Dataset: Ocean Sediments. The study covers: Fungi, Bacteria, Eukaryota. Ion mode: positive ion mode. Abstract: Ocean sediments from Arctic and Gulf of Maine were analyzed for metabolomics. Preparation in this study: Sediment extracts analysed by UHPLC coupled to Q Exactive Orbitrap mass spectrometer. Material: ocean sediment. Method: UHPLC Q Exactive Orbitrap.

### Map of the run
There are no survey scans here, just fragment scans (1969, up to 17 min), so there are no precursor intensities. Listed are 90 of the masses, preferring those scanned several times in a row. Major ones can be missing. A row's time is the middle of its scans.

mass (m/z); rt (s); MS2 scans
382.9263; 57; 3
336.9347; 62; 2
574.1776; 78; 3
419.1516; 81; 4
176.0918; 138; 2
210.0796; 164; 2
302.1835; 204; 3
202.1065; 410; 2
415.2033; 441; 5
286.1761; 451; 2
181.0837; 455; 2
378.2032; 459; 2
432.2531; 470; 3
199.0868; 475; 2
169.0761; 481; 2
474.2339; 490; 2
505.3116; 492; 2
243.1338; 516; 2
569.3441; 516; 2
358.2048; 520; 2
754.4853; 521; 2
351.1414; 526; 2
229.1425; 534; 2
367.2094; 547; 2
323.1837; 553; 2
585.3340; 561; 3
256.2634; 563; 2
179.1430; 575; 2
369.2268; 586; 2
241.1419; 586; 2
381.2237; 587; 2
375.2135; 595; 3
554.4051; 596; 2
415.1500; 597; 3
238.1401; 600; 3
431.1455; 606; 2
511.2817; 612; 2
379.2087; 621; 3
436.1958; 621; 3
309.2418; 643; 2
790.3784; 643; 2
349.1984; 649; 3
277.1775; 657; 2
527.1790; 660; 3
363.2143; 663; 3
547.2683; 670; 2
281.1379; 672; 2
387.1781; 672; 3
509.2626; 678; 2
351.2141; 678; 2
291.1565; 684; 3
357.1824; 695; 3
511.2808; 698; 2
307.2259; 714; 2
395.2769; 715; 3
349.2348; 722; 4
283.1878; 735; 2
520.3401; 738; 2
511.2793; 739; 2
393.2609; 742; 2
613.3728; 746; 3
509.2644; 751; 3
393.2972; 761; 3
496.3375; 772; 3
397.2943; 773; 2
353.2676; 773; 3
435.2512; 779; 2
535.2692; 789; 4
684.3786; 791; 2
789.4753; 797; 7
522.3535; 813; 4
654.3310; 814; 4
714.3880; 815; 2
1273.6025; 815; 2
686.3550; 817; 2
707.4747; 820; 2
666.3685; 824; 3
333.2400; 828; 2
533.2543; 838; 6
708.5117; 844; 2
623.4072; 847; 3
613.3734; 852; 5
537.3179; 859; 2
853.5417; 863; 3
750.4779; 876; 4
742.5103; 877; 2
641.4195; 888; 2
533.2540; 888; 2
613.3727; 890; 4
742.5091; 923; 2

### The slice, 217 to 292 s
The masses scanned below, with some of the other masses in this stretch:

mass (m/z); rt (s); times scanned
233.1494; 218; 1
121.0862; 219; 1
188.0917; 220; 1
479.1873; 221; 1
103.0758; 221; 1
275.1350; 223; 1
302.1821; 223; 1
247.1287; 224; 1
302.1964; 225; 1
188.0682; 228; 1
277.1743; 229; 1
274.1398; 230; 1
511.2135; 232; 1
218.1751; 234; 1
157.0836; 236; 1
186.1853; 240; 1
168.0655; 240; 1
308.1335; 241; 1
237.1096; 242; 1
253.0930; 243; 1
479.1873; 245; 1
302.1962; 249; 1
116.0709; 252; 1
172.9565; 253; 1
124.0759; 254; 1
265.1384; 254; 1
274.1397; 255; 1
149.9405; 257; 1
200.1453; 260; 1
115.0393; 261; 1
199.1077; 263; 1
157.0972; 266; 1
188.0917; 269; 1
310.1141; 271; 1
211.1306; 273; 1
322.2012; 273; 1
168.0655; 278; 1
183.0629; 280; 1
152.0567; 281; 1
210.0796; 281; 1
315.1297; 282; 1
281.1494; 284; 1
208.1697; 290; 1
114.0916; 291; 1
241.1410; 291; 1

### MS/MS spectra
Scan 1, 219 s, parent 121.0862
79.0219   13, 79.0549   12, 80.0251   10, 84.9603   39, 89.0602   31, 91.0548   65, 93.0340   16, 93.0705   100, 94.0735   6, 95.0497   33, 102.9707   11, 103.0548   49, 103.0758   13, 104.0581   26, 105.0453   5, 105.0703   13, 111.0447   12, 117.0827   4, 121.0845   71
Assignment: Tentative composition C5H13O3+. The call may need more than this one scan.

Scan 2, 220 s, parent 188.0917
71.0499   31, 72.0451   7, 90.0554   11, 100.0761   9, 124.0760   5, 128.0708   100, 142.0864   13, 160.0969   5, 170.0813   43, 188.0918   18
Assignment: Likely formula C8H13NO4 ([M+H]+, ion C8H14NO4+).
Fragment ions: m/z 188.0918 C8H14NO4+ precursor; m/z 170.0813 C8H12NO3+ (loss of H2O); m/z 160.0969 C7H14NO3+ (loss of CO); m/z 142.0864 C7H12NO2+ (loss of CH2O2); m/z 128.0708 C6H10NO2+ (loss of C2H4O2); m/z 124.0760 C7H10NO+ (loss of CH2O2 + H2O); m/z 100.0761 C5H10NO+ (loss of C3H4O3); m/z 90.0554 C3H8NO2+ (loss of C5H6O2); m/z 72.0451 C3H6NO+; m/z 71.0499 C4H7O+

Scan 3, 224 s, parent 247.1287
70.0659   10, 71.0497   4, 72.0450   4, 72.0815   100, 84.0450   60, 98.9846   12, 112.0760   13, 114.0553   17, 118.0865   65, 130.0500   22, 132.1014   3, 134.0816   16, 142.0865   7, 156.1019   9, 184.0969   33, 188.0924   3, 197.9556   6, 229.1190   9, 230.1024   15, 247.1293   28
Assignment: [M+H]+ of C10H18N2O5; best candidate, uncertain: gamma-glutamylvaline, CC(C)C(NC(=O)CCC(N)C(=O)O)C(=O)O. Class: Carboxylic acids and derivatives.
Fragment ions: m/z 247.1293 C10H19N2O5+ precursor; m/z 230.1024 C10H16NO5+ (loss of NH3); m/z 229.1190 C10H17N2O4+ (loss of H2O); m/z 184.0969 C9H14NO3+ (loss of CH5NO2); m/z 156.1019 C8H14NO2+ (loss of C2H5NO3); m/z 142.0865 C7H12NO2+; m/z 134.0816 C5H12NO3+; m/z 130.0500 C5H8NO3+; m/z 118.0865 C5H12NO2+; m/z 114.0553 C5H8NO2+; m/z 112.0760 C6H10NO+; m/z 84.0450 C4H6NO+; m/z 72.0815 C4H10N+; m/z 71.0497 C4H7O+; m/z 70.0659 C4H8N+
Chance of each structure for C10H18N2O5 [M+H]+: gamma-glutamylvaline, CC(C)C(NC(=O)CCC(N)C(=O)O)C(=O)O: 68%; 2-amino-5-[[(1S)-1-carboxybutyl]amino]-5-oxopentanoic acid, CCCC(NC(=O)CCC(N)C(=O)O)C(=O)O: 4%; something else: 28%

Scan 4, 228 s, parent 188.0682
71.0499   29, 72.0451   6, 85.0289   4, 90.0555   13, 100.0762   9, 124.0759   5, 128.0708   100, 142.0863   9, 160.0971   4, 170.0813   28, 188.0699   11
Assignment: Small ions: 124.0759 C7H10NO+, 100.0762 C5H10NO+, 90.0555 C3H8NO2+, 72.0451 C3H6NO+.

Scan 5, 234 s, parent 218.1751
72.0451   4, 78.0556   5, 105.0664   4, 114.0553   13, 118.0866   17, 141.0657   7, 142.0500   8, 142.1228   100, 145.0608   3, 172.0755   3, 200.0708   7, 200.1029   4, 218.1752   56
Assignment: Likely formula C11H23NO3 ([M+H]+, ion C11H24NO3+).
Fragment ions: m/z 218.1752 C11H24NO3+ precursor; m/z 142.1228 C8H16NO+ (loss of C3H8O2); m/z 118.0866 C5H12NO2+; m/z 114.0553 C5H8NO2+; m/z 78.0556 C2H8NO2+; m/z 72.0451 C3H6NO+

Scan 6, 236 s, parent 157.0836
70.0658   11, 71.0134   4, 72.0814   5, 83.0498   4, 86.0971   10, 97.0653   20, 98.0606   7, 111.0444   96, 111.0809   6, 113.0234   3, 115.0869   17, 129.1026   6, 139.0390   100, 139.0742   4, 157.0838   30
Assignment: Small ions: 115.0869 C5H11N2O+, 111.0444 C6H7O2+, 98.0606 C5H8NO+.

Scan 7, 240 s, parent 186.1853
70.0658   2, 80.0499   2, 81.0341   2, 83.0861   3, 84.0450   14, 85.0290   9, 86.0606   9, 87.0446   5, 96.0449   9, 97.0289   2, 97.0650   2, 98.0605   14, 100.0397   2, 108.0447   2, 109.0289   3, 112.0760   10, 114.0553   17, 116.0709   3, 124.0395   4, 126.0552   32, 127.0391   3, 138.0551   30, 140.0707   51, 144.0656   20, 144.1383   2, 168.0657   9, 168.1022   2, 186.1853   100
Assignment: Small ions: 86.0606 C4H8NO+, 83.0861 C6H11+.

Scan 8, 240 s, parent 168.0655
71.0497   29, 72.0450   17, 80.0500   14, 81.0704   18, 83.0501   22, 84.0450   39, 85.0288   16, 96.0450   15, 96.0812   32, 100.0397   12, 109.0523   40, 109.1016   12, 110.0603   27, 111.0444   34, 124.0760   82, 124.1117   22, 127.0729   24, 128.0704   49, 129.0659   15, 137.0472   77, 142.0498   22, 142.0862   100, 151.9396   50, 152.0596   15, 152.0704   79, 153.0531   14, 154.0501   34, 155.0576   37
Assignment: Composition C8H10NO3+; not identified further.
Fragment ions: m/z 155.0576 C7H9NO3+•; m/z 154.0501 C7H8NO3+ (loss of CH2); m/z 142.0498 C6H8NO3+ (loss of C2H2); m/z 137.0472 C7H7NO2+•; m/z 124.0760 C7H10NO+ (loss of CO2); m/z 111.0444 C6H7O2+ (loss of C2H3NO); m/z 110.0603 C6H8NO+ (loss of C2H2O2); m/z 109.0523 C6H7NO+•; m/z 100.0397 C4H6NO2+ (loss of C4H4O); m/z 96.0812 C6H10N+ (loss of C2O3); m/z 96.0450 C5H6NO+ (loss of C3H4O2); m/z 85.0288 C4H5O2+ (loss of C4H5NO); m/z 84.0450 C4H6NO+ (loss of C4H4O2); m/z 83.0501 C5H7O+ (loss of C3H3NO2); m/z 81.0704 C6H9+ (loss of C2HNO3); m/z 80.0500 C5H6N+ (loss of C3H4O3); m/z 72.0450 C3H6NO+ (loss of C5H4O2); m/z 71.0497 C4H7O+ (loss of C4H3NO2)

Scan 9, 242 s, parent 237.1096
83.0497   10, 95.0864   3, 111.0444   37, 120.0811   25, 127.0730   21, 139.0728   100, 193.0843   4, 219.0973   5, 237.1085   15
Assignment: Candidate ion formulas, none certain: C11H18NaO4+, score 0.11. Small ions: 120.0811 C8H10N+, 111.0444 C6H7O2+, 83.0497 C5H7O+. Often a marker: 120.0811 (phenylalanine immonium); isomers are possible.

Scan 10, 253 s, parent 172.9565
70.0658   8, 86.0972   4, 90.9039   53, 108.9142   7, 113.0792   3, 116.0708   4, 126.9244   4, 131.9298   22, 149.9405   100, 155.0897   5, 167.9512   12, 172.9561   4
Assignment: Likely inorganic or metal-containing ion.

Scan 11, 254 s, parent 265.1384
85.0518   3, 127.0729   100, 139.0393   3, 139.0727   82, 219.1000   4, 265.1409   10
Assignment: [M+H]+ of C7H12N12; a weak lead is Nc1nc(N)nc(NCNc2nc(N)nc(N)n2)n1 or something close to it.
Chance of each structure for C7H12N12 [M+H]+: Nc1nc(N)nc(NCNc2nc(N)nc(N)n2)n1: 42%; something else: 58%

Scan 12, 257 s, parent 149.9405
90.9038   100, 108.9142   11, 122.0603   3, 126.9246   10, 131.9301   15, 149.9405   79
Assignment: Likely inorganic or metal-containing ion.

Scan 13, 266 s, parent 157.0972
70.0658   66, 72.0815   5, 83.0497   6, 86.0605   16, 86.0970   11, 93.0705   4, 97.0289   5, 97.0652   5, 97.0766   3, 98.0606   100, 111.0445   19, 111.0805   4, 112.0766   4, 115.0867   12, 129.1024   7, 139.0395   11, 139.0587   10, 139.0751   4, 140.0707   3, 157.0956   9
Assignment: Likely formula C7H12N2O2 ([M+H]+, ion C7H13N2O2+).
Fragment ions: m/z 129.1024 C6H13N2O+ (loss of CO); m/z 115.0867 C5H11N2O+ (loss of C2H2O); m/z 111.0445 C6H7O2+ (loss of CH6N2); m/z 98.0606 C5H8NO+ (loss of C2H5NO); m/z 97.0652 C6H9O+ (loss of CH4N2O); m/z 97.0289 C5H5O2+ (loss of C2H8N2); m/z 86.0970 C5H12N+ (loss of C2HNO2); m/z 86.0605 C4H8NO+ (loss of C3H5NO); m/z 83.0497 C5H7O+ (loss of C2H6N2O); m/z 72.0815 C4H10N+ (loss of C3H3NO2); m/z 70.0658 C4H8N+ (loss of C3H5NO2)

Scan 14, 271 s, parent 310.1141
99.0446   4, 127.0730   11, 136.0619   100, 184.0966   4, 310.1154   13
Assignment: Candidate ion formulas, none certain: C12H16N5O5+, score 0.11. Small ions: 136.0619 C5H6N5+. Often a marker: 136.0619 (protonated adenine); isomers are possible.

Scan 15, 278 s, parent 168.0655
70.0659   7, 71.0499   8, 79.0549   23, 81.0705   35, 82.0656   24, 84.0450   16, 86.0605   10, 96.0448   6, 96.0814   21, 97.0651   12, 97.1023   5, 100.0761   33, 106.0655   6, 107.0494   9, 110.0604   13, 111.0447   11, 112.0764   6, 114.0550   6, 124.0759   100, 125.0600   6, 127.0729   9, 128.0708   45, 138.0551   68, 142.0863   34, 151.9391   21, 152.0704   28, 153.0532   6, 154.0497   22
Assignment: Composition C8H10NO3+; not identified further. This scan alone may not settle the call.
Fragment ions: m/z 154.0497 C7H8NO3+ (loss of CH2); m/z 138.0551 C7H8NO2+ (loss of CH2O); m/z 125.0600 C7H9O2+ (loss of HNCO); m/z 124.0759 C7H10NO+ (loss of CO2); m/z 114.0550 C5H8NO2+ (loss of C3H2O); m/z 112.0764 C6H10NO+ (loss of C2O2); m/z 111.0447 C6H7O2+ (loss of C2H3NO); m/z 110.0604 C6H8NO+ (loss of C2H2O2); m/z 107.0494 C7H7O+ (loss of CH3NO2); m/z 106.0655 C7H8N+ (loss of CH2O3); m/z 97.0651 C6H9O+ (loss of C2HNO2); m/z 96.0814 C6H10N+ (loss of C2O3); m/z 96.0448 C5H6NO+ (loss of C3H4O2); m/z 86.0605 C4H8NO+ (loss of C4H2O2); m/z 84.0450 C4H6NO+ (loss of C4H4O2); m/z 82.0656 C5H8N+ (loss of C3H2O3); m/z 81.0705 C6H9+ (loss of C2HNO3); m/z 79.0549 C6H7+ (loss of C2H3NO3); m/z 71.0499 C4H7O+ (loss of C4H3NO2); m/z 70.0659 C4H8N+ (loss of C4H2O3)

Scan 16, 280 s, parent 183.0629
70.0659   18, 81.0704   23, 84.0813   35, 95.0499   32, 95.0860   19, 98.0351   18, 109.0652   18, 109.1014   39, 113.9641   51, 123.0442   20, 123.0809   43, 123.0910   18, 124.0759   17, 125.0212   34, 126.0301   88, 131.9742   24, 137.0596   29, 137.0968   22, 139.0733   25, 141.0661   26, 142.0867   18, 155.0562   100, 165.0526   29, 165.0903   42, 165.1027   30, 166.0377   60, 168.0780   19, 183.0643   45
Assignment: Mass differences fit NH3 to 166.0377, H2O to 165.0526, CO2 to 139.0733. Small ions: 141.0661 C6H9N2O2+, 98.0351 C3H4N3O+, 81.0704 C6H9+.

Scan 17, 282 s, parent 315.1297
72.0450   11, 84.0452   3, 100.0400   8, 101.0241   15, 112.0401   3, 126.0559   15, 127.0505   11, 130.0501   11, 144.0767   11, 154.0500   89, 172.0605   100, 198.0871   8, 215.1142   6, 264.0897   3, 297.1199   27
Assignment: Likely formula C12H18N4O6 ([M+H]+, ion C12H19N4O6+).
Fragment ions: m/z 297.1199 C12H17N4O5+ (loss of H2O); m/z 215.1142 C8H15N4O3+; m/z 198.0871 C8H12N3O3+; m/z 172.0605 C7H10NO4+; m/z 154.0500 C7H8NO3+; m/z 144.0767 C5H10N3O2+; m/z 130.0501 C5H8NO3+; m/z 127.0505 C5H7N2O2+; m/z 126.0559 C6H8NO2+; m/z 101.0241 C4H5O3+; m/z 100.0400 C4H6NO2+; m/z 72.0450 C3H6NO+

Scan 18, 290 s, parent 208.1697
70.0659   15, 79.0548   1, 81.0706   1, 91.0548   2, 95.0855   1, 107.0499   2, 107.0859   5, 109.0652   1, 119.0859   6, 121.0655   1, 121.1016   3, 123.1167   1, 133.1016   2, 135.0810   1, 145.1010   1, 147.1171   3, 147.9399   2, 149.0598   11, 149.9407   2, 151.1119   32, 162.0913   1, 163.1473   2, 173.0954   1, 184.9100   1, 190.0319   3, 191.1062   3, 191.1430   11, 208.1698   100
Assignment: Likely formula C13H21NO ([M+H]+, ion C13H22NO+).
Fragment ions: m/z 208.1698 C13H22NO+ precursor; m/z 191.1430 C13H19O+ (loss of NH3); m/z 151.1119 C10H15O+ (loss of C3H7N); m/z 147.1171 C11H15+ (loss of C2H7NO); m/z 145.1010 C11H13+; m/z 135.0810 C9H11O+ (loss of C4H11N); m/z 133.1016 C10H13+ (loss of C3H9NO); m/z 123.1167 C9H15+ (loss of C4H7NO); m/z 121.1016 C9H13+ (loss of C4H9NO); m/z 119.0859 C9H11+ (loss of C4H11NO); m/z 107.0859 C8H11+; m/z 107.0499 C7H7O+; m/z 91.0548 C7H7+; m/z 81.0706 C6H9+; m/z 70.0659 C4H8N+

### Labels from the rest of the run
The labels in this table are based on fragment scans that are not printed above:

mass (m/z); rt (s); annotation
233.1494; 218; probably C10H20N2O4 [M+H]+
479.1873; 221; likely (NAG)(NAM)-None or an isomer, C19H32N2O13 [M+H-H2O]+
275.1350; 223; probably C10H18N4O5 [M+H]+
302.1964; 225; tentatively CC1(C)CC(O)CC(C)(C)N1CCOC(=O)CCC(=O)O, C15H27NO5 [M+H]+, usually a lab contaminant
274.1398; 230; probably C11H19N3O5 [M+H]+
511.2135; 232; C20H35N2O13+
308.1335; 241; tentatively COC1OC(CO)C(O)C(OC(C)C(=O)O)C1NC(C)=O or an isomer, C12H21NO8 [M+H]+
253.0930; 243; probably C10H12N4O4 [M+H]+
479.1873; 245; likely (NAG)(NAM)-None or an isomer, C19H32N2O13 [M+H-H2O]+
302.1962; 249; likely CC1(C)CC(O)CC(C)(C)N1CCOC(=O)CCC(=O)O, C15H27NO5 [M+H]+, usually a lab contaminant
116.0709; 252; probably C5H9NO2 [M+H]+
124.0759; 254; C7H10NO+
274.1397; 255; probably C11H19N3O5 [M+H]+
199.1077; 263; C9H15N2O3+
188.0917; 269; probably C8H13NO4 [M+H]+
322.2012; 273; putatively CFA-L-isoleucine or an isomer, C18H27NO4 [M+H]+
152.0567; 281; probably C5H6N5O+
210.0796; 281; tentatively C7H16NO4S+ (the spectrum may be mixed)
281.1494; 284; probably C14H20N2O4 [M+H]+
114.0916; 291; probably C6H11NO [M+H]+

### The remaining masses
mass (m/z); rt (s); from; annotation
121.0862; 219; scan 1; tentatively C5H13O3+
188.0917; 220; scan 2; probably C8H13NO4 [M+H]+
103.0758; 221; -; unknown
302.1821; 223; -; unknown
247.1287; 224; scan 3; tentatively gamma-glutamylvaline, C10H18N2O5 [M+H]+
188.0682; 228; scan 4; unknown
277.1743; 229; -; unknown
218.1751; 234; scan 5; probably C11H23NO3 [M+H]+
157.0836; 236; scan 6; unknown
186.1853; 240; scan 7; unknown
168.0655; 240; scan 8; C8H10NO3+
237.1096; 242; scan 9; unknown
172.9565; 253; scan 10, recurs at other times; probably an inorganic or metal-containing ion (perhaps background, or a peak's tail)
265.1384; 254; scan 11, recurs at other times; tentatively Nc1nc(N)nc(NCNc2nc(N)nc(N)n2)n1 or an isomer, C7H12N12 [M+H]+, usually a lab contaminant (perhaps background, or a peak's tail)
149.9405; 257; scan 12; probably an inorganic or metal-containing ion
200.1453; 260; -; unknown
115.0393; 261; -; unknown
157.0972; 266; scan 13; probably C7H12N2O2 [M+H]+
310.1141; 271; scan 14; unknown
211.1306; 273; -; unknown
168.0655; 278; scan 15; probably C8H10NO3+
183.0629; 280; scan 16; unknown
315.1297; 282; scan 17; probably C12H18N4O6 [M+H]+
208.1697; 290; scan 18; probably C13H21NO [M+H]+
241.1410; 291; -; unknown